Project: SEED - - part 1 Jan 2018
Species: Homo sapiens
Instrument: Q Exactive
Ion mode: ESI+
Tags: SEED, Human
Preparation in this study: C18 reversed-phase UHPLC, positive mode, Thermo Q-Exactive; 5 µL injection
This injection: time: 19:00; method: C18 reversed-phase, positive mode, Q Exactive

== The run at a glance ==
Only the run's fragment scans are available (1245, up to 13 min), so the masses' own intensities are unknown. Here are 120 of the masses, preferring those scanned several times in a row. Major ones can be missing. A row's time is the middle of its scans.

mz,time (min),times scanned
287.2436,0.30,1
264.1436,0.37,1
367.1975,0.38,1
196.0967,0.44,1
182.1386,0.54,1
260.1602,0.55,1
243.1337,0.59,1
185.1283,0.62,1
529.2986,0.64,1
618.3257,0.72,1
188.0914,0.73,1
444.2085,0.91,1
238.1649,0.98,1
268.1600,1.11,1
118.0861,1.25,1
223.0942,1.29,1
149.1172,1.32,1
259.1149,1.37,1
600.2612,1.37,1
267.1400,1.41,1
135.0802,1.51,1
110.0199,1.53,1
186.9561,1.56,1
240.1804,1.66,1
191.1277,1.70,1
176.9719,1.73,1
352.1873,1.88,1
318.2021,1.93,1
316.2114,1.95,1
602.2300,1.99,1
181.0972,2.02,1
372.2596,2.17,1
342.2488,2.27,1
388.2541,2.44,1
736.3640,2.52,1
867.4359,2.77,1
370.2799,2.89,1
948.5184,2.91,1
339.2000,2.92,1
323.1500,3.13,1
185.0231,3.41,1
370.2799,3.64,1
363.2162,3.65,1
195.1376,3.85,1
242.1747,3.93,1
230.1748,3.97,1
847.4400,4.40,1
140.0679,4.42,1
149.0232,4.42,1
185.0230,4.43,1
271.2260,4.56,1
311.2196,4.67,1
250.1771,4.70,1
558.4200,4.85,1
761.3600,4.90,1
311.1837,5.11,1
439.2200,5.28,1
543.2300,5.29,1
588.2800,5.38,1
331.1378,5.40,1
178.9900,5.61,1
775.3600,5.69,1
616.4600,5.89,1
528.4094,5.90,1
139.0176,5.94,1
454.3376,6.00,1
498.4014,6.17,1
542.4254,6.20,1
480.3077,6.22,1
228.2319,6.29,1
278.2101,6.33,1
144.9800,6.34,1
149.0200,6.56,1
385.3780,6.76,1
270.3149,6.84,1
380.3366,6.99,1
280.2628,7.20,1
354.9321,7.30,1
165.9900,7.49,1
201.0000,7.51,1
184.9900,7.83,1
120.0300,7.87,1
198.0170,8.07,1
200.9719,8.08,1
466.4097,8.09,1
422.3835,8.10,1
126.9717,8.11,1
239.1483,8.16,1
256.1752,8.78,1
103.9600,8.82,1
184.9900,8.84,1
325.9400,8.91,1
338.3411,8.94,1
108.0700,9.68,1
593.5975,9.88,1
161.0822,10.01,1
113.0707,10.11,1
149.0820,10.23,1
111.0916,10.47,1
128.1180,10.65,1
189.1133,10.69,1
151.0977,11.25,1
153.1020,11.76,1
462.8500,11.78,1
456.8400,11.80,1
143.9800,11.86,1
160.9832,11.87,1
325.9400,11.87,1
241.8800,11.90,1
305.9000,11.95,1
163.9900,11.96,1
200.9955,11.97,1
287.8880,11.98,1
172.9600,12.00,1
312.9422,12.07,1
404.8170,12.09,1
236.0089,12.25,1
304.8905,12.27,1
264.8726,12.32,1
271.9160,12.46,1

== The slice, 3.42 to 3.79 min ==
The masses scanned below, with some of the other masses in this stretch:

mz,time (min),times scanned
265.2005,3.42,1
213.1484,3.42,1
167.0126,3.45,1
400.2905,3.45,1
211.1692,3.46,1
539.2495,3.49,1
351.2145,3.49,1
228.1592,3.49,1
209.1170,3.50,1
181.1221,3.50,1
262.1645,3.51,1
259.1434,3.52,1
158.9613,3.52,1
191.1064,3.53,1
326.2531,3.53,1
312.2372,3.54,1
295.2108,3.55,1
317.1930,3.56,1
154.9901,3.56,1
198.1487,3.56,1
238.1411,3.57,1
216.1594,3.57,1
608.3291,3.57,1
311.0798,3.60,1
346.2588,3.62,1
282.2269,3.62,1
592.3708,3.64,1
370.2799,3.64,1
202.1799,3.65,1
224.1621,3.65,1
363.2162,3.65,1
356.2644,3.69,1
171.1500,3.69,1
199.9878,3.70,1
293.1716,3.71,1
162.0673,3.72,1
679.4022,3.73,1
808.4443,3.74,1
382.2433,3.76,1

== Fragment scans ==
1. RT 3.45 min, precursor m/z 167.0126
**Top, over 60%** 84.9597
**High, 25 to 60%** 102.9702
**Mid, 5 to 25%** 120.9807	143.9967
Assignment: Likely inorganic or metal-containing ion. (p = 0.80)

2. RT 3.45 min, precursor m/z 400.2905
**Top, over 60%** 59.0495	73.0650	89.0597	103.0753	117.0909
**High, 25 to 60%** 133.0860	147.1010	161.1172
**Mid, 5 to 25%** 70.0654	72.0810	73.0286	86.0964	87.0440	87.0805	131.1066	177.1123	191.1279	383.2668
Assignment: The ion is C18H42NO8+. (p = 0.99). Class: Organooxygen compounds.
Fragment ions:
191.1279 = C9H19O4+
177.1123 = C8H17O4+
161.1172 = C8H17O3+
147.1010 = C7H15O3+
133.0860 = C6H13O3+
131.1066 = C7H15O2+
117.0909 = C6H13O2+
103.0753 = C5H11O2+
89.0597 = C4H9O2+
87.0805 = C5H11O+
87.0440 = C4H7O2+
73.0650 = C4H9O+
73.0286 = C3H5O2+
59.0495 = C3H7O+

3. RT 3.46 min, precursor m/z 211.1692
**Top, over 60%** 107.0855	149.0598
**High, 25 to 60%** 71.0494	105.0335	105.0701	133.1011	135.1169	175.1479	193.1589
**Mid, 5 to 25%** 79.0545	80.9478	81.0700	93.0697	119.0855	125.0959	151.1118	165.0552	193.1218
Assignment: Ion C13H23O2+, likely [M+H]+ of C13H22O2; structure open. (p = 0.88).
Fragment ions:
193.1589 = C13H21O+ (H2O lost)
175.1479 = C13H19+ (2 H2O lost)
151.1118 = C10H15O+ (C3H8O lost)
135.1169 = C10H15+ (C3H8O2 lost)
133.1011 = C10H13+
125.0959 = C8H13O+ (C5H10O lost)
107.0855 = C8H11+
105.0701 = C8H9+
93.0697 = C7H9+
81.0700 = C6H9+
79.0545 = C6H7+
71.0494 = C4H7O+

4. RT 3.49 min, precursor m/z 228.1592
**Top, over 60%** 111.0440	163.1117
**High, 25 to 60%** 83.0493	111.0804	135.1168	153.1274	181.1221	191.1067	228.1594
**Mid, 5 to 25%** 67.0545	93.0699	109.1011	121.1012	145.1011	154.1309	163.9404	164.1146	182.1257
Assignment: The ion is C12H22NO3+. (p = 1.00).
Fragment ions:
228.1594 = C12H22NO3+ precursor
181.1221 = C11H17O2+ (CH5NO lost)
163.1117 = C11H15O+
153.1274 = C10H17O+ (C2H5NO2 lost)
145.1011 = C11H13+
135.1168 = C10H15+ (C2H7NO3 lost)
121.1012 = C9H13+
111.0804 = C7H11O+
111.0440 = C6H7O2+
109.1011 = C8H13+
93.0699 = C7H9+
83.0493 = C5H7O+
67.0545 = C5H7+

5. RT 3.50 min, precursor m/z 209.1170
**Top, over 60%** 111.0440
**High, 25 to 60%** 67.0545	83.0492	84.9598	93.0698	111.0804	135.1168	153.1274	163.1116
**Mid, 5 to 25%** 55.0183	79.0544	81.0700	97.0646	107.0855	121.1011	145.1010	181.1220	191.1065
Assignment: The ion is C12H17O3+. May be an in-source fragment. (p = 1.00).
Fragment ions:
191.1065 = C12H15O2+ (H2O lost)
181.1220 = C11H17O2+ (CO lost)
163.1116 = C11H15O+ (CH2O2 lost)
153.1274 = C10H17O+ (C2O2 lost)
145.1010 = C11H13+ (CH2O2 + H2O lost)
135.1168 = C10H15+ (C2H2O3 lost)
121.1011 = C9H13+ (C3H4O3 lost)
111.0804 = C7H11O+ (C5H6O2 lost)
111.0440 = C6H7O2+ (C6H10O lost)
107.0855 = C8H11+
97.0646 = C6H9O+
93.0698 = C7H9+
83.0492 = C5H7O+
81.0700 = C6H9+
79.0544 = C6H7+
67.0545 = C5H7+
55.0183 = C3H3O+

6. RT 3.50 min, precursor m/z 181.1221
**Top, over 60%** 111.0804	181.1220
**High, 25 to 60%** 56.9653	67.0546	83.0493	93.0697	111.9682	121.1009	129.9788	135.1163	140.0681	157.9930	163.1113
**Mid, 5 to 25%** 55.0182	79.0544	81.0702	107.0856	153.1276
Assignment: The ion is C11H17O2+. (p = 1.00).
Fragment ions:
181.1220 = C11H17O2+ precursor
163.1113 = C11H15O+ (H2O lost)
153.1276 = C10H17O+ (CO lost)
135.1163 = C10H15+ (CH2O2 lost)
121.1009 = C9H13+ (C2H4O2 lost)
111.0804 = C7H11O+ (C4H6O lost)
107.0856 = C8H11+ (C3H6O2 lost)
93.0697 = C7H9+ (C4H8O2 lost)
83.0493 = C5H7O+ (C6H10O lost)
81.0702 = C6H9+
79.0544 = C6H7+
67.0546 = C5H7+
55.0182 = C3H3O+

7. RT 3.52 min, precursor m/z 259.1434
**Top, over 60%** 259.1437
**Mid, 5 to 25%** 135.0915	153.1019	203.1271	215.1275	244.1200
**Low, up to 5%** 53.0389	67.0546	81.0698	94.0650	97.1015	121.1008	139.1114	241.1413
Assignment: Ion C15H19N2O2+, likely [M+H]+ of C15H18N2O2; structure open. (p = 0.94). Class: Phenols.
Chance of each structure for C15H18N2O2 [M+H]+:
0.13 COc1cc(Cc2nc(C)c(C)nc2C)ccc1O (in silico)
0.04 COc1ccc(Cc2nc(C)c(C)nc2C)cc1O (in silico)
0.83 none of these
Fragment ions:
259.1437 = C15H19N2O2+ precursor
244.1200 = C14H16N2O2+•
153.1019 = C8H13N2O+
139.1114 = C9H15O+
135.0915 = C8H11N2+
121.1008 = C9H13+
97.1015 = C7H13+
94.0650 = C6H8N+
81.0698 = C6H9+
67.0546 = C5H7+
53.0389 = C4H5+

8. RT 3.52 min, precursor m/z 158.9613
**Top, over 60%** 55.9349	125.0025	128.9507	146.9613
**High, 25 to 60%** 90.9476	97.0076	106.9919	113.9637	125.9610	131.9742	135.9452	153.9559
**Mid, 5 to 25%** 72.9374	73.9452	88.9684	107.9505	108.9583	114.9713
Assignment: Likely inorganic or metal-containing ion. (p = 0.80)

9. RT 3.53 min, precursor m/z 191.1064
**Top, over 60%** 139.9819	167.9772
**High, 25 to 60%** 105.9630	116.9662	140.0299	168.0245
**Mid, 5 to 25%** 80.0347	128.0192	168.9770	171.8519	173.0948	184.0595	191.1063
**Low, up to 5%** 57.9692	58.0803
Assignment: Best ion formula, uncertain: C12H15O2+. May be an in-source fragment. Some main peaks are unassigned, so the spectrum may be mixed.

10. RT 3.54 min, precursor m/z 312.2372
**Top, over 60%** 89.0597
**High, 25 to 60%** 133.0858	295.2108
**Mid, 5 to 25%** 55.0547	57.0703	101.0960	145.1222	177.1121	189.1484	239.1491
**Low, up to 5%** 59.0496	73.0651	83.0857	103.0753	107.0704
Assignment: [M+NH4]+ of C14H30O6, probably 2-[2-[2-[2-(2-butoxyethoxy)ethoxy]ethoxy]ethoxy]ethanol, CCCCOCCOCCOCCOCCOCCO. (p = 0.74). Class: Organooxygen compounds.
Chance of each structure for C14H30O6 [M+NH4]+:
0.74 2-[2-[2-[2-(2-butoxyethoxy)ethoxy]ethoxy]ethoxy]ethanol, CCCCOCCOCCOCCOCCOCCO
0.26 none of these
Fragment ions:
295.2108 = C14H31O6+ (NH3 lost)
239.1491 = C10H23O6+ (C4H11N lost)
145.1222 = C8H17O2+
133.0858 = C6H13O3+
101.0960 = C6H13O+
89.0597 = C4H9O2+
83.0857 = C6H11+
57.0703 = C4H9+
55.0547 = C4H7+

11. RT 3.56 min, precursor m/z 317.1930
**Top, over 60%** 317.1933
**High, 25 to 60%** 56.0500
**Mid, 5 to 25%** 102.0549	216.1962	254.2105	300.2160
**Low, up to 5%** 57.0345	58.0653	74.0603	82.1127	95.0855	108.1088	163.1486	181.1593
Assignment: Comes out with scan 10, and the two masses fit one molecule, C14H30O6, as [M+NH4]+ there and [M+Na]+ here. So this ion is probably C14H30NaO6+.

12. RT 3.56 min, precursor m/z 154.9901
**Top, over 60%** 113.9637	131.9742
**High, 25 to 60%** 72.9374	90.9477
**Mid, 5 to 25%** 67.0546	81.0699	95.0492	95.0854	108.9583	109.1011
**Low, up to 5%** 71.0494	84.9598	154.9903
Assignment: Likely inorganic or metal-containing ion. (p = 0.80)

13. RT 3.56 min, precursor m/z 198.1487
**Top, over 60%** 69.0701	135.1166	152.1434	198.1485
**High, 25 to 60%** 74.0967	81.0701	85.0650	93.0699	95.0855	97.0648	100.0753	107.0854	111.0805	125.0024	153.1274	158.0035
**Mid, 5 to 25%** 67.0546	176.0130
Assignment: Best ion formula, uncertain: C11H20NO2+. (p = 0.72).
Fragment ions:
198.1485 = C11H20NO2+ precursor
153.1274 = C10H17O+ (CH3NO lost)
152.1434 = C10H18N+ (CH2O2 lost)
135.1166 = C10H15+ (CH5NO2 lost)
111.0805 = C7H11O+ (C4H9NO lost)
107.0854 = C8H11+ (C3H9NO2 lost)
100.0753 = C5H10NO+ (C6H10O lost)
97.0648 = C6H9O+
95.0855 = C7H11+
93.0699 = C7H9+
85.0650 = C5H9O+
81.0701 = C6H9+
74.0967 = C4H12N+
69.0701 = C5H9+
67.0546 = C5H7+

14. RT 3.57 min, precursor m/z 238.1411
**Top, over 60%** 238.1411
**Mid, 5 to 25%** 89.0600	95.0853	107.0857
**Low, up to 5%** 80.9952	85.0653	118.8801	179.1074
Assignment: Best ion formula, uncertain: C11H21NNaO3+. (p = 0.51).
Chance of each structure for C11H21NO3 [M+Na]+:
0.12 N-(4-oxo-nonanoyl)-ethanolamine, CCCCCC(=O)CCC(=O)NCCO
0.88 none of these
Fragment ions:
238.1411 = C11H21NNaO3+ precursor
179.1074 = C11H15O2+
107.0857 = C8H11+
95.0853 = C7H11+
85.0653 = C5H9O+
80.9952 = C2H2NaO2+

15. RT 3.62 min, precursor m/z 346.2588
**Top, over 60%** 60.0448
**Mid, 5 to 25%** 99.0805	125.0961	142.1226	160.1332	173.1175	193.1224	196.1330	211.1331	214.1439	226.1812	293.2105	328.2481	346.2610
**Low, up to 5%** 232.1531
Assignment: Tentative formulas, best first: C18H36NO5+, score 0.84. Top candidate: [M+H]+ of C18H35NO5. Assuming C18H36NO5+: fragments: 328.2481 C18H34NO4+, 293.2105 C18H29O3+, 214.1439 C11H20NO3+, 173.1175 C9H17O3+, 160.1332 C8H18NO2+, 142.1226 C8H16NO+, 125.0961 C8H13O+, 99.0805 C6H11O+, 60.0448 C2H6NO+. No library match.

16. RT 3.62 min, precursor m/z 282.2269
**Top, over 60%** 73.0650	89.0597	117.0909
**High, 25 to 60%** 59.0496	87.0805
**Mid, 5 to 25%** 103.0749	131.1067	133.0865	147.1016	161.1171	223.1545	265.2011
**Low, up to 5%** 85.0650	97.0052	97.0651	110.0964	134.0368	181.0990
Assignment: Ion C13H32NO5+, likely [M+NH4]+ of C13H28O5; structure open. (p = 0.94). Class: Organooxygen compounds.
Chance of each structure for C13H28O5 [M+NH4]+:
0.13 3-[3-[3-(3-methoxypropoxy)propoxy]propoxy]propan-1-ol, COCCCOCCCOCCCOCCCO
0.05 CCOCCOCCCOCCCOCCOC (in silico)
0.03 COCCCOCCCOCCCOCCOC (in silico)
0.79 none of these
Fragment ions:
265.2011 = C13H29O5+ (NH3 lost)
223.1545 = C10H23O5+ (C3H9N lost)
147.1016 = C7H15O3+
133.0865 = C6H13O3+
131.1067 = C7H15O2+
117.0909 = C6H13O2+
103.0749 = C5H11O2+
97.0651 = C6H9O+
89.0597 = C4H9O2+
87.0805 = C5H11O+
85.0650 = C5H9O+
73.0650 = C4H9O+
59.0496 = C3H7O+

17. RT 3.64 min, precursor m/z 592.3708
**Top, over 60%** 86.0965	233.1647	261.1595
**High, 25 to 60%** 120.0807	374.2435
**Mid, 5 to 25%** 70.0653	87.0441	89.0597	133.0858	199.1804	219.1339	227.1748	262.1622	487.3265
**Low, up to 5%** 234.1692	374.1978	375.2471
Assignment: Ion C30H50N5O7+, likely [M+H]+ of C30H49N5O7; structure open. (p = 0.99).
Fragment ions:
487.3265 = C27H43N4O4+
374.2435 = C21H32N3O3+
261.1595 = C15H21N2O2+
233.1647 = C14H21N2O+
227.1748 = C12H23N2O2+
219.1339 = C9H19N2O4+
199.1804 = C11H23N2O+
120.0807 = C8H10N+
87.0441 = C4H7O2+
86.0965 = C5H12N+
70.0653 = C4H8N+

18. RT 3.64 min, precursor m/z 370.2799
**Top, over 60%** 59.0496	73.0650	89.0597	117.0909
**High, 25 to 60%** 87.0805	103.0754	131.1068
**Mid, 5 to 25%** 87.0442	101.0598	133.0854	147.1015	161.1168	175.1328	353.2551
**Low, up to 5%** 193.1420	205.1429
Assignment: Ion C17H40NO7+, likely [M+NH4]+ of C17H36O7; structure open. (p = 0.99). Class: Organooxygen compounds.
Chance of each structure for C17H36O7 [M+NH4]+:
0.13 CCCOCCOCCOCCOCCOCCOCCOCC
0.87 none of these
Fragment ions:
175.1328 = C9H19O3+
161.1168 = C8H17O3+
147.1015 = C7H15O3+
133.0854 = C6H13O3+
131.1068 = C7H15O2+
117.0909 = C6H13O2+
103.0754 = C5H11O2+
101.0598 = C5H9O2+
89.0597 = C4H9O2+
87.0805 = C5H11O+
87.0442 = C4H7O2+
73.0650 = C4H9O+
59.0496 = C3H7O+

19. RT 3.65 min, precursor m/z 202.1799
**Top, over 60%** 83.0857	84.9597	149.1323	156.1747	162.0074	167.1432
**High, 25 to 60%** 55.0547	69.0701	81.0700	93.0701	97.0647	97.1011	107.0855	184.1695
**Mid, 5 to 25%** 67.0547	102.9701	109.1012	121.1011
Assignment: Ion C11H24NO2+, likely [M+H]+ of C11H23NO2; structure open. (p = 0.78).
Chance of each structure for C11H23NO2 [M+H]+:
0.12 11-hydroxyundecanamide, NC(=O)CCCCCCCCCCO
0.11 3-hydroxyundecanamide, CCCCCCCCC(O)CC(N)=O
0.05 11-aminoundecanoicacid, NCCCCCCCCCCC(=O)O
0.72 none of these
Fragment ions:
184.1695 = C11H22NO+ (H2O lost)
167.1432 = C11H19O+ (H2O + NH3 lost)
156.1747 = C10H22N+ (CH2O2 lost)
149.1323 = C11H17+ (2 H2O + NH3 lost)
121.1011 = C9H13+
109.1012 = C8H13+
107.0855 = C8H11+
97.1011 = C7H13+
97.0647 = C6H9O+
93.0701 = C7H9+
83.0857 = C6H11+
81.0700 = C6H9+
69.0701 = C5H9+
67.0547 = C5H7+
55.0547 = C4H7+

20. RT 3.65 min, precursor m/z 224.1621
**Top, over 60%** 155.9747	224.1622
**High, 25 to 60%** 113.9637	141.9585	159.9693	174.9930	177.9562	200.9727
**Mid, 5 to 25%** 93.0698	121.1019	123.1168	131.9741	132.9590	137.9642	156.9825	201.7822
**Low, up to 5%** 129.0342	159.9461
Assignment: Elutes with scan 19, and together they fit one molecule, C11H23NO2, as [M+H]+ there and [M+Na]+ here. The ion is then C11H23NNaO2+.

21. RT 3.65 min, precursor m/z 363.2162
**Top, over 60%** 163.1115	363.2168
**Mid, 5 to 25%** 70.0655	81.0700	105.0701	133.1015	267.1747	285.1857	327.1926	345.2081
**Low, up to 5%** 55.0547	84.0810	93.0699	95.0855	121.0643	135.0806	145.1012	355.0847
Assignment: The ion is C21H31O5+. (p = 1.00). Class: Steroids and steroid derivatives.
Fragment ions:
363.2168 = C21H31O5+ precursor
285.1857 = C19H25O2+ (C2H6O3 lost)
267.1747 = C19H23O+
163.1115 = C11H15O+
145.1012 = C11H13+
135.0806 = C9H11O+
133.1015 = C10H13+
121.0643 = C8H9O+
105.0701 = C8H9+
95.0855 = C7H11+
93.0699 = C7H9+
81.0700 = C6H9+
55.0547 = C4H7+

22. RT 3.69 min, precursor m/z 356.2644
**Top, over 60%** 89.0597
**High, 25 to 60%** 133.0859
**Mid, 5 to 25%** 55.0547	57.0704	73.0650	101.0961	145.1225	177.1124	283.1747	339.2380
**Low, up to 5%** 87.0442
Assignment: [M+NH4]+ of C16H34O7; best candidate, uncertain: CCCCOCCOCCOCCOCCOCCOCCO. (p = 0.70). Class: Organooxygen compounds.
Chance of each structure for C16H34O7 [M+NH4]+:
0.70 CCCCOCCOCCOCCOCCOCCOCCO
0.03 CC(C)COCCOCCOCCOCCOCCOCCO
0.27 none of these
Fragment ions:
339.2380 = C16H35O7+ (NH3 lost)
283.1747 = C12H27O7+ (C4H11N lost)
177.1124 = C8H17O4+
145.1225 = C8H17O2+
133.0859 = C6H13O3+
101.0961 = C6H13O+
89.0597 = C4H9O2+
73.0650 = C4H9O+
57.0704 = C4H9+
55.0547 = C4H7+

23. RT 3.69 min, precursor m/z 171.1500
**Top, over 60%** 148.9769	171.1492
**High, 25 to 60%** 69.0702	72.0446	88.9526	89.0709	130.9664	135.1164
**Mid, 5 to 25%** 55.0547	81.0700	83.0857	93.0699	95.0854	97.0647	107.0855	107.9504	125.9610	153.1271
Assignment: The ion is C9H19N2O+.

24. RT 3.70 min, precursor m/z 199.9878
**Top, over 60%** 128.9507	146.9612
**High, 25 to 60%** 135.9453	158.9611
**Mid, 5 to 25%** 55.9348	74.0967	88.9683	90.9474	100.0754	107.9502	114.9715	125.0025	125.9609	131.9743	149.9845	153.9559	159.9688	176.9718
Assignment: Likely inorganic or metal-containing ion. (p = 0.80)

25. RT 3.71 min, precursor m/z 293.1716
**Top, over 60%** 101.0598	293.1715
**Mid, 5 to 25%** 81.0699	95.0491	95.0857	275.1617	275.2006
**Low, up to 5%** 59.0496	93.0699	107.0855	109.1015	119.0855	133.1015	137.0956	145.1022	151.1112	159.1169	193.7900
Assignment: Best ion formula, uncertain: C15H26NaO4+. This ion alone may not settle the call. (p = 0.55).
Fragment ions:
293.1715 = C15H26NaO4+ precursor
275.1617 = C15H24NaO3+ (H2O lost)
159.1169 = C12H15+
151.1112 = C10H15O+
137.0956 = C9H13O+
133.1015 = C10H13+
119.0855 = C9H11+
109.1015 = C8H13+
107.0855 = C8H11+
101.0598 = C5H9O2+
95.0857 = C7H11+
95.0491 = C6H7O+
93.0699 = C7H9+
81.0699 = C6H9+
59.0496 = C3H7O+

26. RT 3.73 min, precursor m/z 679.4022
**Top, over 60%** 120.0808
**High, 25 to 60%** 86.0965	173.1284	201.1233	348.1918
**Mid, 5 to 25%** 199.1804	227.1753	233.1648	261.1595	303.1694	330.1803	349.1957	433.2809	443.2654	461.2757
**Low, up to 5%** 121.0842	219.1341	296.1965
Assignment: Ion C33H55N6O9+, likely [M+H]+ of C33H54N6O9; structure open. (p = 0.99). Class: Polypeptides.
Fragment ions:
348.1918 = C18H26N3O4+
330.1803 = C18H24N3O3+
303.1694 = C17H23N2O3+
261.1595 = C15H21N2O2+
233.1648 = C14H21N2O+
227.1753 = C12H23N2O2+
219.1341 = C9H19N2O4+
201.1233 = C9H17N2O3+
199.1804 = C11H23N2O+
173.1284 = C8H17N2O2+
120.0808 = C8H10N+
86.0965 = C5H12N+

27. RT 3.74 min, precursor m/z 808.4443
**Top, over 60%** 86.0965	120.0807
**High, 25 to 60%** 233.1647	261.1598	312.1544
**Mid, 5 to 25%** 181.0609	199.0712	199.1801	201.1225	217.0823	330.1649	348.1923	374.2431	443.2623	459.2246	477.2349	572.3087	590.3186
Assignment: Ion C38H62N7O12+, likely [M+H]+ of C38H61N7O12; structure open. (p = 0.88).
Fragment ions:
459.2246 = C23H31N4O6+
374.2431 = C21H32N3O3+
330.1649 = C14H24N3O6+
312.1544 = C14H22N3O5+
261.1598 = C15H21N2O2+
233.1647 = C14H21N2O+
201.1225 = C9H17N2O3+
199.1801 = C11H23N2O+
199.0712 = C8H11N2O4+
181.0609 = C8H9N2O3+
120.0807 = C8H10N+
86.0965 = C5H12N+

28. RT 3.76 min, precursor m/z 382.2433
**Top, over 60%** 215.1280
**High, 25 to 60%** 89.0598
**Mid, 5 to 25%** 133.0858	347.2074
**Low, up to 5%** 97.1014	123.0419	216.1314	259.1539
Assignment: Mass differences fit H2O + NH3 to 347.2074. Small ions: 133.0858 C6H13O3+, 89.0598 C4H9O2+. Often a marker: 89.0598 (polyethylene glycol unit); isomers are possible. Tentative formulas, best first: C17H36NO8+, score 0.11. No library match.

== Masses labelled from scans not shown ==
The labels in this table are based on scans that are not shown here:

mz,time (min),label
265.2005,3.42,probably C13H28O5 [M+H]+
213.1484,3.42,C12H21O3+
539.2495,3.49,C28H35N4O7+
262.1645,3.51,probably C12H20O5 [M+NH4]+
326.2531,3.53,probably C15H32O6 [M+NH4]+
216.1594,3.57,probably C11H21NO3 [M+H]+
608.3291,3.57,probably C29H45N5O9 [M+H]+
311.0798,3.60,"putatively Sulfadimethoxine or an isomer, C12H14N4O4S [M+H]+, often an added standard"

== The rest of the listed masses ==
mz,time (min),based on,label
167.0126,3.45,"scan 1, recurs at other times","probably an inorganic or metal-containing ion (perhaps background, or a peak's tail)"
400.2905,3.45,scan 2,"C18H42NO8+, in a PEG-type series, so probably a contaminant"
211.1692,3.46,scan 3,probably C13H22O2 [M+H]+
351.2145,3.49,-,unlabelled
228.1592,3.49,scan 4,C12H22NO3+
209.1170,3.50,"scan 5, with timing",probably [M+H-2H2O]+ of the molecule that gives 262.1645 (C12H20O5)
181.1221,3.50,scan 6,C11H17O2+
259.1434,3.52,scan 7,probably C15H18N2O2 [M+H]+
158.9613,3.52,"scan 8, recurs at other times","probably an inorganic or metal-containing ion (perhaps background, or a peak's tail)"
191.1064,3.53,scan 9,tentatively C12H15O2+ (the spectrum may be mixed)
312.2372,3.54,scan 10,"likely 2-[2-[2-[2-(2-butoxyethoxy)ethoxy]ethoxy]ethoxy]ethanol, C14H30O6 [M+NH4]+, usually a lab contaminant"
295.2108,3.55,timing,"probably [M+H]+ of the molecule that gives 312.2372 (C14H30O6), usually a lab contaminant"
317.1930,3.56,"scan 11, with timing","probably [M+Na]+ of the molecule that gives 312.2372 (C14H30O6), usually a lab contaminant"
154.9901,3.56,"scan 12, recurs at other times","probably an inorganic or metal-containing ion (perhaps background, or a peak's tail)"
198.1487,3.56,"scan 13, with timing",probably [M+H-H2O]+ of the molecule that gives 216.1594 (C11H21NO3)
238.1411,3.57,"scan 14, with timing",probably [M+Na]+ of the molecule that gives 216.1594 (C11H21NO3)
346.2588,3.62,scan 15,unlabelled
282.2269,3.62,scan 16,probably C13H28O5 [M+NH4]+
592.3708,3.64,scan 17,probably C30H49N5O7 [M+H]+
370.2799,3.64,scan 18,probably C17H36O7 [M+NH4]+
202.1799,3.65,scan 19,probably C11H23NO2 [M+H]+
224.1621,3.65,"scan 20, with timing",probably [M+Na]+ of the molecule that gives 202.1799 (C11H23NO2)
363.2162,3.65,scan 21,C21H31O5+
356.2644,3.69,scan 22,"tentatively CCCCOCCOCCOCCOCCOCCOCCO, C16H34O7 [M+NH4]+, usually a lab contaminant"
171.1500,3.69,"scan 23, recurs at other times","probably C9H19N2O+ (perhaps background, or a peak's tail)"
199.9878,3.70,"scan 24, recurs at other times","probably an inorganic or metal-containing ion (perhaps background, or a peak's tail)"
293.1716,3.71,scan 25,tentatively C15H26NaO4+
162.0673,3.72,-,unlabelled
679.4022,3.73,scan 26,probably C33H54N6O9 [M+H]+
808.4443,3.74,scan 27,probably C38H61N7O12 [M+H]+
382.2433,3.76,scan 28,unlabelled

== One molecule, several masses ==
- At 3.51 min, 2 masses probably come from one molecule, C12H20O5: 262.1645 [M+NH4]+ and 209.1170 [M+H-2H2O]+.
- At 3.54 min, 3 masses probably come from one molecule, likely 2-[2-[2-[2-(2-butoxyethoxy)ethoxy]ethoxy]ethoxy]ethanol (C14H30O6), usually a lab contaminant: 312.2372 [M+NH4]+, 295.2108 [M+H]+ and 317.1930 [M+Na]+.
- At 3.57 min, 3 masses probably come from one molecule, C11H21NO3: 216.1594 [M+H]+, 238.1411 [M+Na]+ and 198.1487 [M+H-H2O]+.
- At 3.65 min, 2 masses probably come from one molecule, C11H23NO2: 202.1799 [M+H]+ and 224.1621 [M+Na]+.